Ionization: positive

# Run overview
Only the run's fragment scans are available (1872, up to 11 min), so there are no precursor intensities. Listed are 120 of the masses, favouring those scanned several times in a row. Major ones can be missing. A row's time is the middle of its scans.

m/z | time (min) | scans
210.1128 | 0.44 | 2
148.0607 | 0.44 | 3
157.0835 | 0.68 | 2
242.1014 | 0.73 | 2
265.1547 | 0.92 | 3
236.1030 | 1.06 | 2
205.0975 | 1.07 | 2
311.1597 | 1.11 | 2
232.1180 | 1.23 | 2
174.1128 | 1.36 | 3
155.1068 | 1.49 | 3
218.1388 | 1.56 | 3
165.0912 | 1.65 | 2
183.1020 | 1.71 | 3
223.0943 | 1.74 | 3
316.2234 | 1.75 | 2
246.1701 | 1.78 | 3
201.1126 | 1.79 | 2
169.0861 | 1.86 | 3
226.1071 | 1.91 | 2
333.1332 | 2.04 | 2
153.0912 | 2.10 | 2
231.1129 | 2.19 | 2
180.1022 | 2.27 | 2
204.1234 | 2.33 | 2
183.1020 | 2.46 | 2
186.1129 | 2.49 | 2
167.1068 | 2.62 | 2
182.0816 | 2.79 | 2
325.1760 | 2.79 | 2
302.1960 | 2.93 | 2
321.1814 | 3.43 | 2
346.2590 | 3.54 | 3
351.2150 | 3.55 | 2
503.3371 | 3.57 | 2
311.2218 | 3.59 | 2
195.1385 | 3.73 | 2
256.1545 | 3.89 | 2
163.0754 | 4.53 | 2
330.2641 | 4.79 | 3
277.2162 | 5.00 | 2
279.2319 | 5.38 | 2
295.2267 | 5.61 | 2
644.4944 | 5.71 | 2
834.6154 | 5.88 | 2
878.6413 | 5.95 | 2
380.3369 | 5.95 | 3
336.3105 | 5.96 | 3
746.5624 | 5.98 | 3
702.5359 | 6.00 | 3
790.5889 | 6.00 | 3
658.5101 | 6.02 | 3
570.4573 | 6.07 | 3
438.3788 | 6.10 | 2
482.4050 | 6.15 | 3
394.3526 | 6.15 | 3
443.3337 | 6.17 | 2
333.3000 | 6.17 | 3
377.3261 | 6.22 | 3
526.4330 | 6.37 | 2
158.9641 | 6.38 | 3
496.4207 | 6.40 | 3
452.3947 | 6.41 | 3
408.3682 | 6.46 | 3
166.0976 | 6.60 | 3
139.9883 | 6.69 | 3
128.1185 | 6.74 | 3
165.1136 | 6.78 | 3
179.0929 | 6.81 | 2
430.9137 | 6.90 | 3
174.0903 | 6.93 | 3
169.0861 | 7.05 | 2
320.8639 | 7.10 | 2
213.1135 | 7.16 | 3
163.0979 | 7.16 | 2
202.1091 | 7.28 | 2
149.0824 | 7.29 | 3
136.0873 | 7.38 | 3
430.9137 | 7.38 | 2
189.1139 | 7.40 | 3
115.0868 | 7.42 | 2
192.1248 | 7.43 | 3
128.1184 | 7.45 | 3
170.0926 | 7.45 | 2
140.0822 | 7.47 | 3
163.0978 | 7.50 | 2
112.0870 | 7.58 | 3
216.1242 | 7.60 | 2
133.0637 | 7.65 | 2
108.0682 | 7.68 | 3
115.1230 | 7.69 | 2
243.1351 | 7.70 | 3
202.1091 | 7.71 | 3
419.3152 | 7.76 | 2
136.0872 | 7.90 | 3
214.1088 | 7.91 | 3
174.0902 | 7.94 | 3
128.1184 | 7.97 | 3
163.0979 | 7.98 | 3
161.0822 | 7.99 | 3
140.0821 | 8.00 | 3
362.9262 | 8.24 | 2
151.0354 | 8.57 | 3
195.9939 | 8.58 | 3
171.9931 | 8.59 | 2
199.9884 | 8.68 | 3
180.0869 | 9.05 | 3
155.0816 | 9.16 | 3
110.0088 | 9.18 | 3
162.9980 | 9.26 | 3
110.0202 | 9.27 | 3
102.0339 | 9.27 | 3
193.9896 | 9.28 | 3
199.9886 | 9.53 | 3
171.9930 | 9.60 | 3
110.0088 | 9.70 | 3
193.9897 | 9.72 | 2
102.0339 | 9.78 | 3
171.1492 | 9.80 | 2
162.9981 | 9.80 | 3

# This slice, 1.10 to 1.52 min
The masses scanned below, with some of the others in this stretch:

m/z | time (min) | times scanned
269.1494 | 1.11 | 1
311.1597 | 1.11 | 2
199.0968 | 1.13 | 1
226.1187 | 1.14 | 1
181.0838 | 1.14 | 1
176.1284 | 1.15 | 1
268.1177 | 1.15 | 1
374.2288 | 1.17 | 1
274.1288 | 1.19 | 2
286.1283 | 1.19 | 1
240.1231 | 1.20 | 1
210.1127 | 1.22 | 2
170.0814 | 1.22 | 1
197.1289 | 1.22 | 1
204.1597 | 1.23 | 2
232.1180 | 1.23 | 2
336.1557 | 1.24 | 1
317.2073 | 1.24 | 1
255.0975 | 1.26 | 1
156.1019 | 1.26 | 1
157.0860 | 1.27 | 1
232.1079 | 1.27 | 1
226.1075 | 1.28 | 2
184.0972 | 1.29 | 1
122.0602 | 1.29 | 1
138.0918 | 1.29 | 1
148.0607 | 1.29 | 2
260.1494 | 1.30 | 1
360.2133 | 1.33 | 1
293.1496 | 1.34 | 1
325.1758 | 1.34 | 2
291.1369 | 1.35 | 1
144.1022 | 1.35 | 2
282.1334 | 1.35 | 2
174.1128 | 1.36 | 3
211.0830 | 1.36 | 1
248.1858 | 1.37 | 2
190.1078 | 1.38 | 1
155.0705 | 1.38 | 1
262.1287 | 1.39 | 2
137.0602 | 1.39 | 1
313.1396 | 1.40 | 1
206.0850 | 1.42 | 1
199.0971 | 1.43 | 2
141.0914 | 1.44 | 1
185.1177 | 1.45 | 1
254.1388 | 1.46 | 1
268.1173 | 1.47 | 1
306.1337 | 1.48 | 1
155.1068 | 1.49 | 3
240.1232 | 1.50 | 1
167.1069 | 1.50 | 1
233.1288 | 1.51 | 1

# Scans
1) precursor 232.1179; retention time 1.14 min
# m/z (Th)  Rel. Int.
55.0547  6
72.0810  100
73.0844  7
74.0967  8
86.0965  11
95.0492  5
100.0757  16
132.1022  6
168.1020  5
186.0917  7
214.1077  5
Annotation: Ion formula C10H18NO5+; adduct and structure open. (p = 0.99).
Assigned peaks:
- 214.1077 C10H16NO4+ loss of H2O
- 168.1020 C9H14NO2+ loss of CH2O2 + H2O
- 132.1022 C6H14NO2+
- 100.0757 C5H10NO+
- 95.0492 C6H7O+
- 86.0965 C5H12N+
- 74.0967 C4H12N+
- 72.0810 C4H10N+
- 55.0547 C4H7+

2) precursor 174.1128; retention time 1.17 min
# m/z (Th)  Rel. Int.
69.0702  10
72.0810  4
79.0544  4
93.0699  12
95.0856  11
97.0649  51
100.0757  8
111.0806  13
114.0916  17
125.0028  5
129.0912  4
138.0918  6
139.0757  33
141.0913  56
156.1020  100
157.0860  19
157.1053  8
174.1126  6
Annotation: Ion formula C8H16NO3+; adduct and structure open. (p = 0.94).
Assigned peaks:
- 174.1126 C8H16NO3+ (precursor)
- 157.0860 C8H13O3+ loss of NH3
- 156.1020 C8H14NO2+ loss of H2O
- 139.0757 C8H11O2+ loss of H2O + NH3
- 138.0918 C8H12NO+ loss of 2 H2O
- 129.0912 C7H13O2+ loss of CH3NO
- 114.0916 C6H12NO+ loss of C2H4O2
- 111.0806 C7H11O+ loss of CH5NO2
- 100.0757 C5H10NO+ loss of C3H6O2
- 97.0649 C6H9O+ loss of C2H7NO2
- 95.0856 C7H11+ loss of CH5NO3
- 93.0699 C7H9+
- 79.0544 C6H7+
- 72.0810 C4H10N+
- 69.0702 C5H9+

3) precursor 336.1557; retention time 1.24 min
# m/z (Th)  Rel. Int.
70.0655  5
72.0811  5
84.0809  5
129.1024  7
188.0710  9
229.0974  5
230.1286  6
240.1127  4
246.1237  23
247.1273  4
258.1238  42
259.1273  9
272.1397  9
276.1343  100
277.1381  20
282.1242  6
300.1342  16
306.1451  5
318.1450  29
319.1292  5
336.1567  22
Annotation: C16H22N3O5+; most likely C16H21N3O5 as [M+H]+. No structure assigned. (p = 0.93).
Assigned peaks:
- 336.1567 C16H22N3O5+ (precursor)
- 319.1292 C16H19N2O5+ loss of NH3
- 318.1450 C16H20N3O4+ loss of H2O
- 306.1451 C15H20N3O4+ loss of CH2O
- 300.1342 C16H18N3O3+ loss of 2 H2O
- 282.1242 C16H16N3O2+ loss of 3 H2O
- 276.1343 C14H18N3O3+ loss of C2H4O2
- 272.1397 C15H18N3O2+ loss of CH2O2 + H2O
- 258.1238 C14H16N3O2+ loss of C2H6O3
- 246.1237 C13H16N3O2+ loss of C3H6O3
- 240.1127 C14H14N3O+
- 230.1286 C13H16N3O+
- 229.0974 C13H13N2O2+
- 188.0710 C11H10NO2+
- 129.1024 C6H13N2O+
- 84.0809 C5H10N+
- 72.0811 C4H10N+
- 70.0655 C4H8N+

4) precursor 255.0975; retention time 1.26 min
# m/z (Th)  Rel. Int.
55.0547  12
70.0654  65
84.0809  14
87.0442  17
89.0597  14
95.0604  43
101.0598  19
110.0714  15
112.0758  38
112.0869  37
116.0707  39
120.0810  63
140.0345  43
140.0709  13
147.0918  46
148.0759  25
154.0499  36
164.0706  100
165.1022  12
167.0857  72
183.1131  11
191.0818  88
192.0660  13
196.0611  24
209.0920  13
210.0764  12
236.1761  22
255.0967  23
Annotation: Ion formula C11H15N2O5+; adduct and structure open. (p = 1.00).
Assigned peaks:
- 255.0967 C11H15N2O5+ (precursor)
- 210.0764 C10H12NO4+ loss of CH3NO
- 209.0920 C10H13N2O3+ loss of CH2O2
- 196.0611 C9H10NO4+ loss of C2H5NO
- 192.0660 C10H10NO3+ loss of CH5NO2
- 191.0818 C10H11N2O2+ loss of CH2O2 + H2O
- 183.1131 C9H15N2O2+ loss of C2O3
- 165.1022 C9H13N2O+ loss of C2H2O4
- 164.0706 C9H10NO2+ loss of C2H5NO3
- 154.0499 C7H8NO3+
- 148.0759 C9H10NO+
- 147.0918 C9H11N2+
- 140.0709 C7H10NO2+
- 140.0345 C6H6NO3+
- 120.0810 C8H10N+
- 116.0707 C5H10NO2+
- 112.0758 C6H10NO+
- 101.0598 C5H9O2+
- 95.0604 C5H7N2+
- 89.0597 C4H9O2+
- 87.0442 C4H7O2+
- 84.0809 C5H10N+
- 70.0654 C4H8N+
- 55.0547 C4H7+

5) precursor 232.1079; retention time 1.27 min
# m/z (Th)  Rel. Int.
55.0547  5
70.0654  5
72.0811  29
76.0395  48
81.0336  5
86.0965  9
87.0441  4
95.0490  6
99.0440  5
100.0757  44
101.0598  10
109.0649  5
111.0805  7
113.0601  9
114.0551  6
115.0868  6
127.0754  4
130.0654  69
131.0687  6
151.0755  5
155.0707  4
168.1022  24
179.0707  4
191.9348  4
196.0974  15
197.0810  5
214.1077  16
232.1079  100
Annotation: Ion formula C12H14N3O2+; adduct and structure open. (p = 0.99).
Assigned peaks:
- 232.1079 C12H14N3O2+ (precursor)
- 151.0755 C9H11O2+ loss of C3H3N3
- 130.0654 C9H8N+
- 127.0754 C7H11O2+
- 114.0551 C5H8NO2+
- 113.0601 C6H9O2+
- 111.0805 C7H11O+
- 109.0649 C7H9O+
- 101.0598 C5H9O2+
- 100.0757 C5H10NO+
- 99.0440 C5H7O2+
- 95.0490 C6H7O+
- 87.0441 C4H7O2+
- 81.0336 C5H5O+
- 76.0395 C2H6NO2+
- 72.0811 C4H10N+
- 70.0654 C4H8N+
- 55.0547 C4H7+

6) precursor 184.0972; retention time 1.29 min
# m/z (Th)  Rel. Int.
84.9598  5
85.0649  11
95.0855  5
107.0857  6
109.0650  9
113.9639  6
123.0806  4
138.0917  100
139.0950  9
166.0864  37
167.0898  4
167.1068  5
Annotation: Ion formula C9H14NO3+; adduct and structure open. (p = 1.00).
Assigned peaks:
- 166.0864 C9H12NO2+ loss of H2O
- 138.0917 C8H12NO+ loss of CH2O2
- 123.0806 C8H11O+ loss of CH3NO2
- 109.0650 C7H9O+ loss of C2H5NO2
- 107.0857 C8H11+ loss of CH3NO3
- 95.0855 C7H11+ loss of C2H3NO3
- 85.0649 C5H9O+ loss of C4H5NO2

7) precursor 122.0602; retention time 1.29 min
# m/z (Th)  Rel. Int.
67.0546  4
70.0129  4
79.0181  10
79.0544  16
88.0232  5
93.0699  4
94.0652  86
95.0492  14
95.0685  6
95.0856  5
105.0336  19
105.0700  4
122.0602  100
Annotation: Ion formula C7H8NO+; adduct and structure open. (p = 1.00).
Assigned peaks:
- 122.0602 C7H8NO+ (precursor)
- 105.0336 C7H5O+ loss of NH3
- 95.0492 C6H7O+ loss of HCN
- 94.0652 C6H8N+ loss of CO
- 79.0544 C6H7+ loss of HNCO
- 79.0181 C5H3O+ loss of C2H5N
- 67.0546 C5H7+ loss of C2HNO
Chance of each structure:
- Benzamide, NC(=O)c1ccccc1 as [M+H]+: 0.15
- Gabaculine, NC1C=CC=C(C(=O)O)C1 as [M+H-H2O]+: 0.07
- NC=C1C=CC=CC1=O as [M+H]+: 0.03
- 6-aminocyclohexa-1,3-diene-1-carboxylic acid, NC1CC=CC=C1C(=O)O as [M+H-H2O]+: 0.03
- something else: 0.72

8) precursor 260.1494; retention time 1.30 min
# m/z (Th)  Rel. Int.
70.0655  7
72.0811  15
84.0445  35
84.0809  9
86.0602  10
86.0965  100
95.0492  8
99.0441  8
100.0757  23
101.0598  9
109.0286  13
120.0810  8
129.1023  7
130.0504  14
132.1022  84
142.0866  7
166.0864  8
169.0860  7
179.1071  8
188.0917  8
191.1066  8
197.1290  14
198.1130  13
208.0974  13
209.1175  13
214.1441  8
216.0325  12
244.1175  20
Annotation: C12H22NO5+; most likely C12H21NO5 as [M+H]+. No structure assigned. (p = 0.97). Likely class: Carboxylic acids and derivatives.
Assigned peaks:
- 244.1175 C11H18NO5+ loss of CH4
- 214.1441 C11H20NO3+ loss of CH2O2
- 208.0974 C11H14NO3+
- 198.1130 C10H16NO3+ loss of C2H6O2
- 188.0917 C8H14NO4+ loss of C4H8O
- 179.1071 C11H15O2+
- 169.0860 C9H13O3+ loss of C3H9NO2
- 166.0864 C9H12NO2+
- 142.0866 C7H12NO2+
- 132.1022 C6H14NO2+
- 130.0504 C5H8NO3+
- 120.0810 C8H10N+
- 109.0286 C6H5O2+
- 101.0598 C5H9O2+
- 100.0757 C5H10NO+
- 99.0441 C5H7O2+
- 95.0492 C6H7O+
- 86.0965 C5H12N+
- 86.0602 C4H8NO+
- 84.0809 C5H10N+
- 84.0445 C4H6NO+
- 72.0811 C4H10N+
- 70.0655 C4H8N+

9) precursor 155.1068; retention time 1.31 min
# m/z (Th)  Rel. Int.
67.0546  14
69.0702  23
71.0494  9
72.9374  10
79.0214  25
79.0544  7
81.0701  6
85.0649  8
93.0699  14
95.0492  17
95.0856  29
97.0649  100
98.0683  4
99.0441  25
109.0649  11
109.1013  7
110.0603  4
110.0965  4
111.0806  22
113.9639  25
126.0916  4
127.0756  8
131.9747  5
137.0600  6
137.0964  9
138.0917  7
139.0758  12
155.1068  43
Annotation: Ion formula C9H15O2+; adduct and structure open. (p = 1.00).
Assigned peaks:
- 155.1068 C9H15O2+ (precursor)
- 139.0758 C8H11O2+ loss of CH4
- 137.0964 C9H13O+ loss of H2O
- 127.0756 C7H11O2+ loss of C2H4
- 111.0806 C7H11O+ loss of C2H4O
- 109.1013 C8H13+ loss of CH2O2
- 109.0649 C7H9O+ loss of C2H6O
- 99.0441 C5H7O2+ loss of C4H8
- 97.0649 C6H9O+ loss of C3H6O
- 95.0856 C7H11+ loss of C2H4O2
- 95.0492 C6H7O+ loss of C3H8O
- 93.0699 C7H9+ loss of C2H6O2
- 85.0649 C5H9O+ loss of C4H6O
- 81.0701 C6H9+ loss of C3H6O2
- 79.0544 C6H7+ loss of C3H8O2
- 71.0494 C4H7O+ loss of C5H8O
- 69.0702 C5H9+ loss of C4H6O2
- 67.0546 C5H7+ loss of C4H8O2

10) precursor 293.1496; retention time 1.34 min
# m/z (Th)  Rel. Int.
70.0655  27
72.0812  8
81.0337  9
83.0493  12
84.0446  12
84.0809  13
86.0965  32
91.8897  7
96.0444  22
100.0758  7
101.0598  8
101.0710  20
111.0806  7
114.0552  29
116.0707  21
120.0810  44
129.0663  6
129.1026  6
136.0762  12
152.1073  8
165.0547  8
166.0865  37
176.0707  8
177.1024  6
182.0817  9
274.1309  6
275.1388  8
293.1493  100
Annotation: C15H21N2O4+; most likely C15H20N2O4 as [M+H]+. No structure assigned. (p = 0.81).
Assigned peaks:
- 293.1493 C15H21N2O4+ (precursor)
- 275.1388 C15H19N2O3+ loss of H2O
- 274.1309 C15H18N2O3+•
- 182.0817 C9H12NO3+
- 177.1024 C10H13N2O+
- 176.0707 C10H10NO2+
- 166.0865 C9H12NO2+
- 165.0547 C9H9O3+
- 152.1073 C9H14NO+
- 136.0762 C8H10NO+
- 129.1026 C6H13N2O+
- 129.0663 C5H9N2O2+
- 120.0810 C8H10N+
- 116.0707 C5H10NO2+
- 114.0552 C5H8NO2+
- 111.0806 C7H11O+
- 101.0710 C4H9N2O+
- 101.0598 C5H9O2+
- 100.0758 C5H10NO+
- 96.0444 C5H6NO+
- 86.0965 C5H12N+
- 84.0809 C5H10N+
- 84.0446 C4H6NO+
- 83.0493 C5H7O+
- 81.0337 C5H5O+
- 72.0812 C4H10N+
- 70.0655 C4H8N+

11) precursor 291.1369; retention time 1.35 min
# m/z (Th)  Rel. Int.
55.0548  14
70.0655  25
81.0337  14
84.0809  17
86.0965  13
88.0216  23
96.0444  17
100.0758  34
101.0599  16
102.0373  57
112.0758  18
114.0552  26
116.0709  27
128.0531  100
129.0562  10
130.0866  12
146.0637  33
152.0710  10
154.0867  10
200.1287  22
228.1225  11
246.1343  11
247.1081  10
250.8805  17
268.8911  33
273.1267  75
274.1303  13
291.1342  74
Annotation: Mass differences fit H2O to 273.1267. Ranked ion formulas (unconfirmed): C12H23N2O4S+, score 0.83. Top candidate: [M+H]+ of C12H22N2O4S. Assuming C12H23N2O4S+: fragment formulas: 273.1267 C12H21N2O3S+, 228.1225 C11H18NO4+, 200.1287 C10H18NO3+, 154.0867 C8H12NO2+, 152.0710 C8H10NO2+, 146.0637 C6H12NOS+, 130.0866 C6H12NO2+, 128.0531 C6H10NS+, 116.0709 C5H10NO2+, 114.0552 C5H8NO2+, 112.0758 C6H10NO+, 102.0373 C4H8NS+, 101.0599 C5H9O2+, 100.0758 C5H10NO+, 96.0444 C5H6NO+, 88.0216 C3H6NS+, 86.0965 C5H12N+, 84.0809 C5H10N+, 81.0337 C5H5O+, 70.0655 C4H8N+, 55.0548 C4H7+.

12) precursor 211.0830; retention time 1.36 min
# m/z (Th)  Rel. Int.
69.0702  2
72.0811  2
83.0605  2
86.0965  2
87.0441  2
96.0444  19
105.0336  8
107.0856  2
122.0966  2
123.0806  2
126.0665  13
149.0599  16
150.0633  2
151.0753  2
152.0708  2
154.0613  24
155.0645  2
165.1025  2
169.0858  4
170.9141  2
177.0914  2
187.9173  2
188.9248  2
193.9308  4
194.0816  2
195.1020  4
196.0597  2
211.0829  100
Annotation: C8H11N4O3+; most likely C8H10N4O3 as [M+H]+. No structure assigned. (p = 0.97). Likely class: Imidazopyrimidines.
Assigned peaks:
- 211.0829 C8H11N4O3+ (precursor)
- 169.0858 C7H11N3O2+•
- 154.0613 C6H8N3O2+ loss of C2H3NO
- 126.0665 C5H8N3O+ loss of C3H3NO2
- 96.0444 C5H6NO+
- 87.0441 C4H7O2+
- 83.0605 C4H7N2+
- 69.0702 C5H9+
Chance of each structure for C8H10N4O3 [M+H]+:
- 1,3,7-trimethyluric acid, Cn1c(=O)c2c(nc(O)n2C)n(C)c1=O: 0.41
- 1,7,9-trimethyl-3H-purine-2,6,8-trione, Cn1c(=O)[nH]c2c(c1=O)n(C)c(=O)n2C: 0.12
- 1,3,9-trimethyluric acid, Cn1c(=O)c2[nH]c(=O)n(C)c2n(C)c1=O: 0.10
- something else: 0.37

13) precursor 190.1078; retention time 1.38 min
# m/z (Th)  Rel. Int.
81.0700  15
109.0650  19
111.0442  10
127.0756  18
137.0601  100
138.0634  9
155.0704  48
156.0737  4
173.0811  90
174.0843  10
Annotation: C8H16NO4+; most likely C8H12O4 as [M+NH4]+. No structure assigned. (p = 0.96).
Assigned peaks:
- 173.0811 C8H13O4+ loss of NH3
- 155.0704 C8H11O3+ loss of H2O + NH3
- 137.0601 C8H9O2+ loss of 2 H2O + NH3
- 127.0756 C7H11O2+ loss of CH5NO2
- 111.0442 C6H7O2+
- 109.0650 C7H9O+
- 81.0700 C6H9+

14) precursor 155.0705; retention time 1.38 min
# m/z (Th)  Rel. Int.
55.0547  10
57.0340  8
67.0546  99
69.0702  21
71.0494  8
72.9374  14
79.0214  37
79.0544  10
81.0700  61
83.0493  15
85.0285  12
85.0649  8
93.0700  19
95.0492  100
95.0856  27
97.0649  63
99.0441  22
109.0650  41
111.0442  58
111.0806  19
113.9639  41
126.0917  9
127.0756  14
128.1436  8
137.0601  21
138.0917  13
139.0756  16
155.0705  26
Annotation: Ion formula C8H11O3+; adduct and structure open. (p = 1.00).
Assigned peaks:
- 155.0705 C8H11O3+ (precursor)
- 137.0601 C8H9O2+ loss of H2O
- 127.0756 C7H11O2+ loss of CO
- 111.0806 C7H11O+ loss of CO2
- 111.0442 C6H7O2+ loss of C2H4O
- 109.0650 C7H9O+ loss of CH2O2
- 99.0441 C5H7O2+ loss of C3H4O
- 97.0649 C6H9O+ loss of C2H2O2
- 95.0492 C6H7O+ loss of C2H4O2
- 93.0700 C7H9+ loss of CH2O3
- 85.0649 C5H9O+ loss of C3H2O2
- 85.0285 C4H5O2+ loss of C4H6O
- 83.0493 C5H7O+ loss of C3H4O2
- 81.0700 C6H9+ loss of C2H2O3
- 79.0544 C6H7+ loss of C2H4O3
- 71.0494 C4H7O+ loss of C4H4O2
- 69.0702 C5H9+ loss of C3H2O3
- 67.0546 C5H7+ loss of C3H4O3
- 57.0340 C3H5O+ loss of C5H6O2
- 55.0547 C4H7+

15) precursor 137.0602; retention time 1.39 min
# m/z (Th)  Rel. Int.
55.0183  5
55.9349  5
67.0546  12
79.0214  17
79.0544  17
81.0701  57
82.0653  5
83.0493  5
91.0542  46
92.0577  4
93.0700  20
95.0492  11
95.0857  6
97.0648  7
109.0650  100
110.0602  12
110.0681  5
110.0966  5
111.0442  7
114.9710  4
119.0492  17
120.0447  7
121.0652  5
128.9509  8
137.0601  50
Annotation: Elutes with scan 13, and together they fit one molecule, C8H12O4, as [M+NH4]+ there and [M+H-2H2O]+ here. The ion is then C8H9O2+.
Assigned peaks:
- 137.0601 C8H9O2+ (precursor)
- 119.0492 C8H7O+ loss of H2O
- 111.0442 C6H7O2+ loss of C2H2
- 109.0650 C7H9O+ loss of CO
- 95.0492 C6H7O+ loss of C2H2O
- 93.0700 C7H9+ loss of CO2
- 91.0542 C7H7+ loss of CH2O2
- 83.0493 C5H7O+ loss of C3H2O
- 81.0701 C6H9+ loss of C2O2
- 79.0544 C6H7+ loss of C2H2O2
- 67.0546 C5H7+ loss of C3H2O2
- 55.0183 C3H3O+ loss of C5H6O

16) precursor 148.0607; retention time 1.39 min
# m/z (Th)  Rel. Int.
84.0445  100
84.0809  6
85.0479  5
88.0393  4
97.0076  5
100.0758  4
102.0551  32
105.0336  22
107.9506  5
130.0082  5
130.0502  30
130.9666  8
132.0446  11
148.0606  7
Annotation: Tentative: glutamic acid (C5H9NO4, [M+H]+), NC(CCC(=O)O)C(=O)O, or a close isomer.
Assigned peaks:
- 148.0606 C5H10NO4+ (precursor)
- 130.0502 C5H8NO3+ loss of H2O
- 102.0551 C4H8NO2+ loss of CH2O2
- 88.0393 C3H6NO2+ loss of C2H4O2
- 84.0445 C4H6NO+ loss of CH2O2 + H2O

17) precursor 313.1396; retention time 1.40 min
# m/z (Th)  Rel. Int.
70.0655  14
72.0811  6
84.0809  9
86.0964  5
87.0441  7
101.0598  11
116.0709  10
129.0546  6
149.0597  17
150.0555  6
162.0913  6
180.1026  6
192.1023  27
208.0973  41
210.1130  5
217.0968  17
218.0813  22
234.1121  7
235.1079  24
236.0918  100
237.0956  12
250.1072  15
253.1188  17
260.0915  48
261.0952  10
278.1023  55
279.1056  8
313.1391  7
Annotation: C14H21N2O6+; most likely C14H20N2O6 as [M+H]+. No structure assigned. (p = 0.82).
Assigned peaks:
- 313.1391 C14H21N2O6+ (precursor)
- 278.1023 C14H16NO5+ loss of H2O + NH3
- 260.0915 C14H14NO4+ loss of 2 H2O + NH3
- 253.1188 C12H17N2O4+ loss of C2H4O2
- 250.1072 C13H16NO4+ loss of CH5NO2
- 236.0918 C12H14NO4+ loss of C2H7NO2
- 235.1079 C12H15N2O3+ loss of C2H6O3
- 234.1121 C13H16NO3+ loss of CH5NO3
- 218.0813 C12H12NO3+
- 217.0968 C12H13N2O2+
- 210.1130 C11H16NO3+
- 208.0973 C11H14NO3+
- 192.1023 C11H14NO2+
- 180.1026 C10H14NO2+
- 162.0913 C10H12NO+
- 150.0555 C8H8NO2+
- 149.0597 C9H9O2+
- 129.0546 C6H9O3+
- 116.0709 C5H10NO2+
- 101.0598 C5H9O2+
- 87.0441 C4H7O2+
- 86.0964 C5H12N+
- 84.0809 C5H10N+
- 72.0811 C4H10N+
- 70.0655 C4H8N+

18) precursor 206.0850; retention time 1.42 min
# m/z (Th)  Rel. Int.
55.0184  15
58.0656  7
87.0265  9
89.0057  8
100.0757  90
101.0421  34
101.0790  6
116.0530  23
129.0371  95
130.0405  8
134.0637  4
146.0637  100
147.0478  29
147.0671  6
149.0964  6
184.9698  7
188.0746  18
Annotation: C8H16NO3S+; most likely C8H15NO3S as [M+H]+. No structure assigned. (p = 0.91). Likely class: Carboxylic acids and derivatives.
Assigned peaks:
- 188.0746 C8H14NO2S+ loss of H2O
- 147.0478 C6H11O2S+ loss of C2H5NO
- 146.0637 C6H12NOS+ loss of C2H4O2
- 134.0637 C5H12NOS+ loss of C3H4O2
- 129.0371 C6H9OS+ loss of C2H7NO2
- 116.0530 C5H10NS+ loss of C3H6O3
- 101.0421 C5H9S+
- 100.0757 C5H10NO+
- 89.0057 C3H5OS+
- 87.0265 C4H7S+
- 58.0656 C3H8N+
- 55.0184 C3H3O+
Chance of each structure for C8H15NO3S [M+H]+:
- 3-[(2R)-2-acetamidopropyl]sulfanylpropanoic acid, CC(=O)NC(C)CSCCC(=O)O: 0.12
- 3-(3-acetamidopropylsulfanyl)propanoic acid, CC(=O)NCCCSCCC(=O)O: 0.08
- something else: 0.80

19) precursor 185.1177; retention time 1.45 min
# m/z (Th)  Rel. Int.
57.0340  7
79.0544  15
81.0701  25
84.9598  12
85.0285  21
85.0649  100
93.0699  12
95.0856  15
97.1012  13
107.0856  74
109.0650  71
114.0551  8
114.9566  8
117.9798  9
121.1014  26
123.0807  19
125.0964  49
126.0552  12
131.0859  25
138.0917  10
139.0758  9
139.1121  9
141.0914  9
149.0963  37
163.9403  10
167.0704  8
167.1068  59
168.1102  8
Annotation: Ion formula C10H17O3+; adduct and structure open. (p = 0.99).
Assigned peaks:
- 167.1068 C10H15O2+ loss of H2O
- 149.0963 C10H13O+ loss of 2 H2O
- 141.0914 C8H13O2+ loss of C2H4O
- 139.1121 C9H15O+ loss of CH2O2
- 139.0758 C8H11O2+ loss of C2H6O
- 131.0859 C10H11+ loss of 3 H2O
- 125.0964 C8H13O+ loss of C2H4O2
- 123.0807 C8H11O+ loss of C2H6O2
- 121.1014 C9H13+ loss of CH2O2 + H2O
- 109.0650 C7H9O+ loss of C3H8O2
- 107.0856 C8H11+ loss of C2H6O3
- 97.1012 C7H13+ loss of C3H4O3
- 95.0856 C7H11+ loss of C3H6O3
- 93.0699 C7H9+ loss of C3H8O3
- 85.0649 C5H9O+
- 85.0285 C4H5O2+
- 81.0701 C6H9+
- 79.0544 C6H7+
- 57.0340 C3H5O+

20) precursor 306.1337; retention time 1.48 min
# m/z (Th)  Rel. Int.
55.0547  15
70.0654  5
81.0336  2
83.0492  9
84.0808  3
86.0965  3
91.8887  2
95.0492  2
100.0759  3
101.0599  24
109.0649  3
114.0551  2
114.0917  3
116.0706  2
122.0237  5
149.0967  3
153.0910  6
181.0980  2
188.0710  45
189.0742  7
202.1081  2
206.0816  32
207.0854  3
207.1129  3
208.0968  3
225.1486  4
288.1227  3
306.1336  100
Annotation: Best ion formula, uncertain: C16H20NO5+. (p = 0.70).
Assigned peaks:
- 306.1336 C16H20NO5+ (precursor)
- 288.1227 C16H18NO4+ loss of H2O
- 208.0968 C11H14NO3+ loss of C5H6O2
- 206.0816 C11H12NO3+
- 202.1081 C9H16NO4+
- 188.0710 C11H10NO2+
- 153.0910 C9H13O2+
- 149.0967 C10H13O+
- 122.0237 C6H4NO2+
- 116.0706 C5H10NO2+
- 114.0917 C6H12NO+
- 114.0551 C5H8NO2+
- 109.0649 C7H9O+
- 101.0599 C5H9O2+
- 100.0759 C5H10NO+
- 95.0492 C6H7O+
- 86.0965 C5H12N+
- 84.0808 C5H10N+
- 83.0492 C5H7O+
- 81.0336 C5H5O+
- 70.0654 C4H8N+
- 55.0547 C4H7+

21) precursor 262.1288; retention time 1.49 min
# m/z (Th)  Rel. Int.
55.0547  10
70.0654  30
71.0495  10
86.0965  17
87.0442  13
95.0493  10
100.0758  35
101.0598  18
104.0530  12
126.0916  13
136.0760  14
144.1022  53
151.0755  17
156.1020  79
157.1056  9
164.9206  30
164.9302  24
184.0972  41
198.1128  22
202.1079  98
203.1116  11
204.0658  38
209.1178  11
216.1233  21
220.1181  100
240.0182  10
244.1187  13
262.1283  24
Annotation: C11H20NO6+; most likely C11H19NO6 as [M+H]+. No structure assigned. (p = 0.95). Likely class: Carboxylic acids and derivatives.
Assigned peaks:
- 262.1283 C11H20NO6+ (precursor)
- 244.1187 C11H18NO5+ loss of H2O
- 220.1181 C9H18NO5+ loss of C2H2O
- 216.1233 C10H18NO4+ loss of CH2O2
- 202.1079 C9H16NO4+ loss of C2H4O2
- 198.1128 C10H16NO3+ loss of CH2O2 + H2O
- 184.0972 C9H14NO3+ loss of C2H6O3
- 156.1020 C8H14NO2+
- 151.0755 C9H11O2+
- 144.1022 C7H14NO2+
- 136.0760 C8H10NO+
- 126.0916 C7H12NO+
- 101.0598 C5H9O2+
- 100.0758 C5H10NO+
- 95.0493 C6H7O+
- 87.0442 C4H7O2+
- 86.0965 C5H12N+
- 71.0495 C4H7O+
- 70.0654 C4H8N+
- 55.0547 C4H7+

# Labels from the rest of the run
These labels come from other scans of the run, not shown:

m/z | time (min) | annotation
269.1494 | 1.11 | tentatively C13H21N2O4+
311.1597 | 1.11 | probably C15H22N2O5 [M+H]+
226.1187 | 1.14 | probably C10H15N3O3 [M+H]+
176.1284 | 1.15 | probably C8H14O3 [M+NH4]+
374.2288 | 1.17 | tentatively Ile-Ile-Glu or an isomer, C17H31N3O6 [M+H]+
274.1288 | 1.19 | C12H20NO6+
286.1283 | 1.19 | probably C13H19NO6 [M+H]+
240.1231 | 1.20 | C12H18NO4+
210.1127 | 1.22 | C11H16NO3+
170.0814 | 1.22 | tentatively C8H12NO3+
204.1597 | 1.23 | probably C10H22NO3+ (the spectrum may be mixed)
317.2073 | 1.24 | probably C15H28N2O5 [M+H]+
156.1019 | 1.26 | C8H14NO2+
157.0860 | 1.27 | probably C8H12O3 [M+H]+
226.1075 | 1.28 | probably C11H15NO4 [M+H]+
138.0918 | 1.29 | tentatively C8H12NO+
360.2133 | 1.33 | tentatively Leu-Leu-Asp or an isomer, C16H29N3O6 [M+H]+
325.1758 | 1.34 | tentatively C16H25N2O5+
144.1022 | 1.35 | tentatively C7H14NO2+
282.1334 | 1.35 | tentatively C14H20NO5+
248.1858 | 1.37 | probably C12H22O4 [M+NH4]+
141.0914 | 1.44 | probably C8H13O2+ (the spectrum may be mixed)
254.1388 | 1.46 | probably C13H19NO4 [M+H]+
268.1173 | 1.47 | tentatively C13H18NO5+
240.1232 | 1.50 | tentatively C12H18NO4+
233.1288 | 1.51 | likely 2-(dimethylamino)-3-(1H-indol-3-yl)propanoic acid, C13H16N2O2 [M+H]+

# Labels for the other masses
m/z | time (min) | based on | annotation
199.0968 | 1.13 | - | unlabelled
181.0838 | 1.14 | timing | probably [M+Na]+ of the molecule that gives 176.1284 (C8H14O3)
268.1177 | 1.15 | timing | probably [M+H-H2O]+ of the molecule that gives 286.1283 (C13H19NO6)
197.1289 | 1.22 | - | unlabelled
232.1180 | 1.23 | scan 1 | C10H18NO5+
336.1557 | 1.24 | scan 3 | probably C16H21N3O5 [M+H]+
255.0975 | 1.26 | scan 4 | C11H15N2O5+
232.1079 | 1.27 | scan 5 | C12H14N3O2+
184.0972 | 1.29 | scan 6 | C9H14NO3+
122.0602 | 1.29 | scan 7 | C7H8NO+
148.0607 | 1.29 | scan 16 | tentatively glutamic acid or an isomer, C5H9NO4 [M+H]+
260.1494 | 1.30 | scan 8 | probably C12H21NO5 [M+H]+
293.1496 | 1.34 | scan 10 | probably C15H20N2O4 [M+H]+
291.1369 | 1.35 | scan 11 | unlabelled
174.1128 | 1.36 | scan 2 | C8H16NO3+
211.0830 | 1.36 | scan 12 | probably C8H10N4O3 [M+H]+
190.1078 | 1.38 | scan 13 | probably C8H12O4 [M+NH4]+
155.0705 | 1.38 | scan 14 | C8H11O3+
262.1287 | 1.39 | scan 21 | probably C11H19NO6 [M+H]+
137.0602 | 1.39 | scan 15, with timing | probably [M+H-2H2O]+ of the molecule that gives 190.1078 (C8H12O4)
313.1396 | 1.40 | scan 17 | probably C14H20N2O6 [M+H]+
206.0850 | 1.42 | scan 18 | probably C8H15NO3S [M+H]+
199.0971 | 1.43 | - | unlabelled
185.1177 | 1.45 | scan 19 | C10H17O3+
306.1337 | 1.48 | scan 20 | tentatively C16H20NO5+
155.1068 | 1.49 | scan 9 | C9H15O2+
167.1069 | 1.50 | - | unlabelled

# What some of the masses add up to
- At 1.15 min, 2 masses probably come from one molecule, C8H14O3: 176.1284 [M+NH4]+ and 181.0838 [M+Na]+.
- At 1.19 min, 2 masses probably come from one molecule, C13H19NO6: 286.1283 [M+H]+ and 268.1177 [M+H-H2O]+.
- At 1.38 min, 2 masses probably come from one molecule, C8H12O4: 190.1078 [M+NH4]+ and 137.0602 [M+H-2H2O]+.